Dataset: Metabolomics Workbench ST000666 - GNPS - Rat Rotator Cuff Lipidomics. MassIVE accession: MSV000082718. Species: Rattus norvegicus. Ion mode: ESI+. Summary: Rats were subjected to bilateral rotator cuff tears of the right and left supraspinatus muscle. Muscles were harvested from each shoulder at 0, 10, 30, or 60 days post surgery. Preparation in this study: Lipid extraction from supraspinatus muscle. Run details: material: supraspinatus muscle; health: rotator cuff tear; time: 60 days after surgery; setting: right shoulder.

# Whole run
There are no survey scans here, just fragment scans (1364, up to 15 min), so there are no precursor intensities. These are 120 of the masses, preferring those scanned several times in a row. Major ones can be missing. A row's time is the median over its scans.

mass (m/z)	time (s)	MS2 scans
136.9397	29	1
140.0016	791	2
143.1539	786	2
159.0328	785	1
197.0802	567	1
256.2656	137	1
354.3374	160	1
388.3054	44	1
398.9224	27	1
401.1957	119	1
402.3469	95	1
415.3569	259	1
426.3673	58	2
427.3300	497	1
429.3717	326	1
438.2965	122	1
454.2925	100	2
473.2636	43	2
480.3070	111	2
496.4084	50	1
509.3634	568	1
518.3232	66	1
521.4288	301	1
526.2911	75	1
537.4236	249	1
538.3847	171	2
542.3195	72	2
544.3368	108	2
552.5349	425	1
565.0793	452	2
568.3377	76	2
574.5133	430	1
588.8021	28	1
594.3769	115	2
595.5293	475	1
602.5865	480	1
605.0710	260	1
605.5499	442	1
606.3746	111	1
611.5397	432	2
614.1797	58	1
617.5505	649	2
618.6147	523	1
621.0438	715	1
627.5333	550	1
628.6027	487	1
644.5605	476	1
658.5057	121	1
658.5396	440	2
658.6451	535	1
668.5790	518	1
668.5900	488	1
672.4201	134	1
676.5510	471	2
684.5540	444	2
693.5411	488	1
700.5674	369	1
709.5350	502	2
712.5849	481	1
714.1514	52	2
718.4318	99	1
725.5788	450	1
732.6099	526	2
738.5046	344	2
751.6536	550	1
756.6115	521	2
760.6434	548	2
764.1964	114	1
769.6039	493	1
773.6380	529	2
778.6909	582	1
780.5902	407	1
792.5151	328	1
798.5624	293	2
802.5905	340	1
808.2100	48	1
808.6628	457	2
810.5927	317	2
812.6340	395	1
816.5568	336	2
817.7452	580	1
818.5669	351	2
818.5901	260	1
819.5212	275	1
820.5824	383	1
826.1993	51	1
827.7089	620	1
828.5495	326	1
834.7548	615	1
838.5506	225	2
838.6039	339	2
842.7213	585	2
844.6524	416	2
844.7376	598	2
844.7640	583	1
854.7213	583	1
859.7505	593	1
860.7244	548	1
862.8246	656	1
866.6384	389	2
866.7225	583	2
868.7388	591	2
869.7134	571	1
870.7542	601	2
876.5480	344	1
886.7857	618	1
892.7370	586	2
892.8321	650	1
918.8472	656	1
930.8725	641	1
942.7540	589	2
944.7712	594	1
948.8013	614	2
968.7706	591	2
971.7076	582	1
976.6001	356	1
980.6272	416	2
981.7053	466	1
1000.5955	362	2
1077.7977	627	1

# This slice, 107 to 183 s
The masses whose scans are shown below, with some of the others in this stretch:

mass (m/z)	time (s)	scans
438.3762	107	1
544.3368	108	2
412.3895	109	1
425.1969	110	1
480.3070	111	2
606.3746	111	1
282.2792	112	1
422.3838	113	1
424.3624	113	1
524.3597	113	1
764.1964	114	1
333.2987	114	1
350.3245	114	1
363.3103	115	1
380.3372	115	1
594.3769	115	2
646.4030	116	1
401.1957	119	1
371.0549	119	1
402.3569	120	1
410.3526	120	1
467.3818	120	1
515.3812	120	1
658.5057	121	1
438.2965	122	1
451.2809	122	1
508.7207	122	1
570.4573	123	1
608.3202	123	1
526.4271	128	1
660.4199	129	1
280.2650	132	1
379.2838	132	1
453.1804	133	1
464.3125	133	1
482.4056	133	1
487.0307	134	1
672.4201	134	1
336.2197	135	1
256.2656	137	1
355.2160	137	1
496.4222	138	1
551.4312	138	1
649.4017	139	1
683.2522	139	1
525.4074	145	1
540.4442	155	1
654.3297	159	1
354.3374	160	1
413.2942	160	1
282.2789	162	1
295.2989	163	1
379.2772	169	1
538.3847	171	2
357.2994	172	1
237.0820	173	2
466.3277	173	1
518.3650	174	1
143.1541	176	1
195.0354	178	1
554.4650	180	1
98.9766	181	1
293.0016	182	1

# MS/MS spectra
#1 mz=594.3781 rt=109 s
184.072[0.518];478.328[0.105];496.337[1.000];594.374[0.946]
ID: A weak lead: PC 21:1;O, C29H56NO9P, [M+H]+. A better scan would help confirm this. Confidence 0.60.
Peaks: 184.072: C5H15NO4P+; 478.328: C24H49NO6P+ (C5H8O3 lost); 496.337: C24H51NO7P+ (C5H6O2 lost); 594.374: precursor

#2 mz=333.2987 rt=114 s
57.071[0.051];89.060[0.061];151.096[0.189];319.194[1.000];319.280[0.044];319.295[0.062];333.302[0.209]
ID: Best ion formula, uncertain: C19H41O4+. A better scan would help confirm this. Some main peaks are unassigned, so the spectrum may be mixed.

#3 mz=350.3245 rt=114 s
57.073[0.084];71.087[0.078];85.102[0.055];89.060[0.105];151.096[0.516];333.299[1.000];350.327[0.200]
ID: Tentatively 2-[2-(2-tridecoxyethoxy)ethoxy]ethanol, CCCCCCCCCCCCCOCCOCCOCCO or a related isomer (C19H40O4, [M+NH4]+). Confidence 0.51.
Peaks: 85.102: C6H13+; 151.096: C6H15O4+ (C13H29N lost); 333.299: C19H41O4+ (NH3 lost); 350.327: precursor
Candidates for C19H40O4 [M+NH4]+, with the chance of each: 2-[2-(2-tridecoxyethoxy)ethoxy]ethanol, CCCCCCCCCCCCCOCCOCCOCCO, p=0.35; 2-[2-[2-(11-methyldodecoxy)ethoxy]ethoxy]ethanol, CC(C)CCCCCCCCCCOCCOCCOCCO, p=0.05; none of these, p=0.60

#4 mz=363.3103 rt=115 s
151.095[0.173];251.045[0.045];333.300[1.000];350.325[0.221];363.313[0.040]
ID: Best ion formula, uncertain: C20H43O5+. Another ion of the same compound would help confirm this. Confidence 0.66.
Peaks: 151.095: C6H15O4+; 333.300: C19H41O4+ (CH2O lost); 363.313: precursor

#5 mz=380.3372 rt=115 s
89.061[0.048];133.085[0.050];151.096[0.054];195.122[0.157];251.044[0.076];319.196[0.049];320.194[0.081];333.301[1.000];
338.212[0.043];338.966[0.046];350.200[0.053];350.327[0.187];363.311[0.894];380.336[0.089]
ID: Tentatively 3,6,9,12-Tetraoxatetracosan-1-ol, CCCCCCCCCCCCOCCOCCOCCOCCO or a related isomer (C20H42O5, [M+NH4]+). Confidence 0.60.
Peaks: 151.096: C6H15O4+; 195.122: C8H19O5+ (C12H27N lost); 333.301: C19H41O4+ (CH5NO lost); 363.311: C20H43O5+ (NH3 lost); 380.336: precursor

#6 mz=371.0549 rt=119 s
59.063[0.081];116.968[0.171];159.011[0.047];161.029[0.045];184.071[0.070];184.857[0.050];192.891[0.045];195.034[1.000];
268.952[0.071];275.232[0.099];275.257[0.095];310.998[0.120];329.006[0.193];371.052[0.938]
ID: Reads as metal adduct ion. Confidence 0.78.

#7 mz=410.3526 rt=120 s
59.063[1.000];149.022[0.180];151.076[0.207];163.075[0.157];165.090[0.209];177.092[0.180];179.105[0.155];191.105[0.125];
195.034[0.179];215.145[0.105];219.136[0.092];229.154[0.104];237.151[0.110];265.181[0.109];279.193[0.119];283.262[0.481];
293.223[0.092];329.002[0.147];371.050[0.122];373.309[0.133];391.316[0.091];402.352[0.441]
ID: By mass alone: 151.076 C9H11O2+.

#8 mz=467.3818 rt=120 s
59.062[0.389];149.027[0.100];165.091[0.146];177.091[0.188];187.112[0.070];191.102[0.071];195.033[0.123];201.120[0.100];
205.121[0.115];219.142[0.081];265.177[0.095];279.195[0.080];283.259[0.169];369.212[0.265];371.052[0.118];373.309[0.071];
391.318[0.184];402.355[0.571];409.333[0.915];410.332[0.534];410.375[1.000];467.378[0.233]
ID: Tentative formulas, best first: C27H51N2O4+ 0.15.

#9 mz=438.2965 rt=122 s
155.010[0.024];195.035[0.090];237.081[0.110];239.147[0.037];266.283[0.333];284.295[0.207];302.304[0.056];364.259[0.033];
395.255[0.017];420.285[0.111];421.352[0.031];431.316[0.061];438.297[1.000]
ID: [M+H]+ of C21H44NO6P. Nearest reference: LPE O-16:1; the fit is partial.
Peaks: 155.010: C3H8O5P+; 266.283: C18H36N+ (C3H9O6P lost); 284.295: C18H38NO+ (C3H7O5P lost); 364.259: C18H39NO4P+ (C3H6O2 lost); 420.285: C21H43NO5P+ (H2O lost); 438.297: precursor

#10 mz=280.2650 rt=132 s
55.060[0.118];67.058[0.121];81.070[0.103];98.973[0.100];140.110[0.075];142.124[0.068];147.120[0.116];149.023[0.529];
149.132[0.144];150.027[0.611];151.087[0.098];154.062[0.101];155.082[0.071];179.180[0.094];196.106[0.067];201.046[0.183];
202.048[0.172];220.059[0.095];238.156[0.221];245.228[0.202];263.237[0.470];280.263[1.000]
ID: Best ion formula, uncertain: C18H34NO+. A better scan would help confirm this.

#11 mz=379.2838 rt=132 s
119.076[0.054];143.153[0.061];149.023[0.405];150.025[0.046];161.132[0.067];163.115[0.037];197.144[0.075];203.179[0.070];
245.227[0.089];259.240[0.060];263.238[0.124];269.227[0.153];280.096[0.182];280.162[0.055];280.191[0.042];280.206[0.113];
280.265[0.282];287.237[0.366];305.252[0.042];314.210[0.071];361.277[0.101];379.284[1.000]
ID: Likely formula C23H38O4 ([M+H]+, ion C23H39O4+). Confidence 0.90.
Peaks: 149.023: C8H5O3+; 161.132: C12H17+; 203.179: C15H23+ (C8H16O4 lost); 245.227: C18H29+ (C5H10O4 lost); 259.240: C19H31+ (C4H8O4 lost); 263.238: C18H31O+ (C5H8O3 lost); 269.227: C20H29+; 287.237: C20H31O+ (C3H8O3 lost); 379.284: precursor

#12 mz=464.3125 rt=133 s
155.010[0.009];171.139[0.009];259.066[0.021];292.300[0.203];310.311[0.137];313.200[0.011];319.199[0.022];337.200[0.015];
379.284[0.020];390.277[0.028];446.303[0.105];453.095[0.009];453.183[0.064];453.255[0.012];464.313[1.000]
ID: [M+H]+ of LPE O-18:2, C23H46NO6P. Confidence 0.92.
Peaks: 155.010: C3H8O5P+; 171.139: C10H19O2+; 292.300: C20H38N+ (C3H9O6P lost); 310.311: C20H40NO+ (C3H7O5P lost); 390.277: C20H41NO4P+ (C3H6O2 lost); 446.303: C23H45NO5P+ (H2O lost); 464.313: precursor

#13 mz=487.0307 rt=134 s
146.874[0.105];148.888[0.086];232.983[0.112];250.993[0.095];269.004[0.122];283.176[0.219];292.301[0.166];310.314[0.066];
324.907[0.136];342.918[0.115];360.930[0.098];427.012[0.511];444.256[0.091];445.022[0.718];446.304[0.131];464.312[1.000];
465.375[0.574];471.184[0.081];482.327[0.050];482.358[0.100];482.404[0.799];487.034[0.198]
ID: Precursor loses C2H2O to 445.022, C2H4O2 to 427.012.

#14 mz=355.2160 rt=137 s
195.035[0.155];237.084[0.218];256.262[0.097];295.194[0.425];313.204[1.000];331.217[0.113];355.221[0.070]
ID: Precursor loses C2H2O to 313.204, C2H4O2 to 295.194.

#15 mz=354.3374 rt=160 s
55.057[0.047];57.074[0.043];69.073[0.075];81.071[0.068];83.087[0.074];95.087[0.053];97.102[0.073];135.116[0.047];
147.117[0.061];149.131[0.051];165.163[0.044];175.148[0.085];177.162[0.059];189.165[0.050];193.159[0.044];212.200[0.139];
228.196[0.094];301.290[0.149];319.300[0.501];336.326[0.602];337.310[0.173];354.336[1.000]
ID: Ion formula C22H44NO2+; adduct and structure open. Confidence 1.00.
Peaks: 135.116: C10H15+; 147.117: C11H15+; 149.131: C11H17+; 165.163: C12H21+ (C10H23NO2 lost); 175.148: C13H19+; 193.159: C13H21O+; 212.200: C13H26NO+ (C9H18O lost); 228.196: C13H26NO2+ (C9H18 lost); 301.290: C22H37+ (2 H2O + NH3 lost); 319.300: C22H39O+ (H2O + NH3 lost); 336.326: C22H42NO+ (H2O lost); 337.310: C22H41O2+ (NH3 lost); 354.336: precursor

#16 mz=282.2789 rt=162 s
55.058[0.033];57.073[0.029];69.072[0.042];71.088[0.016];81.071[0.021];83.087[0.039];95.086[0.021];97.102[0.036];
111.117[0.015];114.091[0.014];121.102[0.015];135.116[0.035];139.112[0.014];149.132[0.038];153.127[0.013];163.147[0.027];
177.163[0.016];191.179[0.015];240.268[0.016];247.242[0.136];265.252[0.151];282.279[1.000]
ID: Likely formula C18H35NO ([M+H]+, ion C18H36NO+). Confidence 0.90. Class: Fatty Acyls.
Peaks: 95.086: C7H11+ (C11H25NO lost); 111.117: C8H15+ (C10H21NO lost); 114.091: C6H12NO+ (C12H24 lost); 121.102: C9H13+; 135.116: C10H15+; 139.112: C9H15O+ (C9H21N lost); 149.132: C11H17+; 153.127: C10H17O+ (C8H19N lost); 240.268: C16H34N+ (C2H2O lost); 247.242: C18H31+ (H2O + NH3 lost); 265.252: C18H33O+ (NH3 lost); 282.279: precursor

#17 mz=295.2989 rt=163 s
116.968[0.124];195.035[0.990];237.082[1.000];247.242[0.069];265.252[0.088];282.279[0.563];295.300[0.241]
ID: Ion formula C20H39O+; adduct and structure open. Possibly formed in the source. Some main peaks are unassigned, so the spectrum may be mixed.

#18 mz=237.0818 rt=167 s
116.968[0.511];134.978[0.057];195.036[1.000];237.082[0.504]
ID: Reads as inorganic or metal-containing ion. Confidence 0.93.

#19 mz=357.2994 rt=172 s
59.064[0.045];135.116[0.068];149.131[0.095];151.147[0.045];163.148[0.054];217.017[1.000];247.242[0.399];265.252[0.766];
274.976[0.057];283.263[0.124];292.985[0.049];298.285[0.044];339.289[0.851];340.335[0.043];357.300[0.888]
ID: Ion formula C21H41O4+; adduct and structure open. A better scan would help confirm this. Confidence 0.98.
Peaks: 135.116: C10H15+; 151.147: C11H19+; 163.148: C12H19+; 247.242: C18H31+; 265.252: C18H33O+ (C3H8O3 lost); 283.263: C18H35O2+ (C3H6O2 lost); 339.289: C21H39O3+ (H2O lost); 357.300: precursor

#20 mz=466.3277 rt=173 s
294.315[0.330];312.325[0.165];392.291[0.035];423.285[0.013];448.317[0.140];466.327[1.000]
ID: Ion formula C23H49NO6P+; adduct and structure open. Confidence 1.00.
Peaks: 294.315: C20H40N+ (C3H9O6P lost); 312.325: C20H42NO+ (C3H7O5P lost); 392.291: C20H43NO4P+ (C3H6O2 lost); 423.285: C21H44O6P+ (C2H5N lost); 448.317: C23H47NO5P+ (H2O lost); 466.327: precursor

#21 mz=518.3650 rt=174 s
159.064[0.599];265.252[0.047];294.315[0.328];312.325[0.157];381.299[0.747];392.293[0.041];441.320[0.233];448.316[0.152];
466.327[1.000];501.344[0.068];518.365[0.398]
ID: Best ion formula, uncertain: C27H52NO8+. A better scan would help confirm this. Confidence 0.85.
Peaks: 159.064: C7H11O4+; 265.252: C18H33O+; 294.315: C20H40N+; 312.325: C20H42NO+; 381.299: C23H41O4+ (C4H11NO4 lost); 441.320: C25H45O6+ (C2H7NO2 lost); 448.316: C27H44O5+•; 466.327: C27H46O6+•; 501.344: C27H49O8+ (NH3 lost); 518.365: precursor

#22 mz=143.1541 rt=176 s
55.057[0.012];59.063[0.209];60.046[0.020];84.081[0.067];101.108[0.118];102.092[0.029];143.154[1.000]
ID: Likely formula C8H18N2 ([M+H]+, ion C8H19N2+).

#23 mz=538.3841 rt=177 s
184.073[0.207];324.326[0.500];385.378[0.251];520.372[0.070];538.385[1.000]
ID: Lipid: LPC 19:0 (C27H56NO7P, [M+H]+).
Peaks: 184.073: C5H15NO4P+; 324.326: C21H42NO+; 520.372: C27H55NO6P+ (H2O lost); 538.385: precursor

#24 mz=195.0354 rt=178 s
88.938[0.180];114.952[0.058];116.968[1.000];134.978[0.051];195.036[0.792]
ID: Reads as inorganic or metal-containing ion. Confidence 0.80.

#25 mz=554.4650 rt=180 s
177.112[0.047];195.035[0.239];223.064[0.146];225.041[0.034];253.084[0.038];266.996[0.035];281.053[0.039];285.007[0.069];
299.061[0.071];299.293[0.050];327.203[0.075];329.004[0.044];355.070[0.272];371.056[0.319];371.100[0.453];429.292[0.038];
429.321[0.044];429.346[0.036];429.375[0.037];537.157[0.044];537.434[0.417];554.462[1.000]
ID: Likely formula C29H60O8 ([M+NH4]+, ion C29H64NO8+).

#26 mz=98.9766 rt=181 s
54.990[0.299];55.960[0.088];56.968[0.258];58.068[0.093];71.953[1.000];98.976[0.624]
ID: Reads as inorganic or metal-containing ion. Confidence 0.80.

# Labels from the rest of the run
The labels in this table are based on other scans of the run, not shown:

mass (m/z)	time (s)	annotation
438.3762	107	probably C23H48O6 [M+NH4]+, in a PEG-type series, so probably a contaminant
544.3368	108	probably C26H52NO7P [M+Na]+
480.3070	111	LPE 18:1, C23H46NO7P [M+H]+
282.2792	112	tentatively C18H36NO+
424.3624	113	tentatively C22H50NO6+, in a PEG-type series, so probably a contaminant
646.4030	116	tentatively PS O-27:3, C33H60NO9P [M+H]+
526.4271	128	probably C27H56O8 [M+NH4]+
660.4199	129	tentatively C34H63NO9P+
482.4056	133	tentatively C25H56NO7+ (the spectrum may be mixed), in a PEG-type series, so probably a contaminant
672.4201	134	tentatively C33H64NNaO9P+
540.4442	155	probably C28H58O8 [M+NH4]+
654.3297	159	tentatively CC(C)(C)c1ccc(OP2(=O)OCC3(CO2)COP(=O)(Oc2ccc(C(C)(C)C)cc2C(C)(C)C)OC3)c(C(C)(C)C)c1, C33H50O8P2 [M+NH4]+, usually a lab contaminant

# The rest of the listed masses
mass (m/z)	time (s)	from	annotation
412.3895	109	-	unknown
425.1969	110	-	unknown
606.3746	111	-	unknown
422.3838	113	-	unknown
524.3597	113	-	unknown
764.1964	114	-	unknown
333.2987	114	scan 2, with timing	probably [M+H]+ of the molecule that gives 350.3245 (tentatively 2-[2-(2-tridecoxyethoxy)ethoxy]ethanol or an isomer), usually a lab contaminant
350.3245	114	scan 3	tentatively 2-[2-(2-tridecoxyethoxy)ethoxy]ethanol or an isomer, C19H40O4 [M+NH4]+, usually a lab contaminant
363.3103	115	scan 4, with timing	probably [M+H]+ of the molecule that gives 380.3372 (tentatively 3,6,9,12-Tetraoxatetracosan-1-ol or an isomer), usually a lab contaminant
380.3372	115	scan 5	tentatively 3,6,9,12-Tetraoxatetracosan-1-ol or an isomer, C20H42O5 [M+NH4]+, usually a lab contaminant
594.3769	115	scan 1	tentatively PC 21:1;O, C29H56NO9P [M+H]+
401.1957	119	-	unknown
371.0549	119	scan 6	probably a metal adduct ion
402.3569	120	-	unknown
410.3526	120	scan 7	unknown
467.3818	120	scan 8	unknown
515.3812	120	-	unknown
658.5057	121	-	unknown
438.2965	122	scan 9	tentatively LPE O-16:1 or an isomer, C21H44NO6P [M+H]+
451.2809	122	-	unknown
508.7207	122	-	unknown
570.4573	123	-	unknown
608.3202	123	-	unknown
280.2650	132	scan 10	tentatively C18H34NO+
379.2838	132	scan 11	probably C23H38O4 [M+H]+
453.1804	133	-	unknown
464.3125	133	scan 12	LPE O-18:2, C23H46NO6P [M+H]+
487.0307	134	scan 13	unknown
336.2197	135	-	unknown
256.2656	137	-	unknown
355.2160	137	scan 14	unknown
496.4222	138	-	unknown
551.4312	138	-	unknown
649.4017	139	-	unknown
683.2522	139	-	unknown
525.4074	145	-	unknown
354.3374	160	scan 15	C22H44NO2+
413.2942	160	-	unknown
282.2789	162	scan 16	probably C18H35NO [M+H]+
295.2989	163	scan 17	probably C20H39O+ (the spectrum may be mixed)
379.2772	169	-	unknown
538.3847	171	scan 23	LPC 19:0, C27H56NO7P [M+H]+
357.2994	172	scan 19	probably C21H41O4+
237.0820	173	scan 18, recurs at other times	probably an inorganic or metal-containing ion (perhaps background, or a peak's tail)
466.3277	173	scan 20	C23H49NO6P+
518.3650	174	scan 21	tentatively C27H52NO8+
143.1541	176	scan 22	probably C8H18N2 [M+H]+
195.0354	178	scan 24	probably an inorganic or metal-containing ion
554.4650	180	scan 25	probably C29H60O8 [M+NH4]+
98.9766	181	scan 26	probably an inorganic or metal-containing ion
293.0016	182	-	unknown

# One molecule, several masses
- At 114 s, 2 masses probably come from one molecule, tentatively 2-[2-(2-tridecoxyethoxy)ethoxy]ethanol or an isomer (C19H40O4), usually a lab contaminant: 350.3245 [M+NH4]+ and 333.2987 [M+H]+.
- At 115 s, 2 masses probably come from one molecule, tentatively 3,6,9,12-Tetraoxatetracosan-1-ol or an isomer (C20H42O5), usually a lab contaminant: 380.3372 [M+NH4]+ and 363.3103 [M+H]+.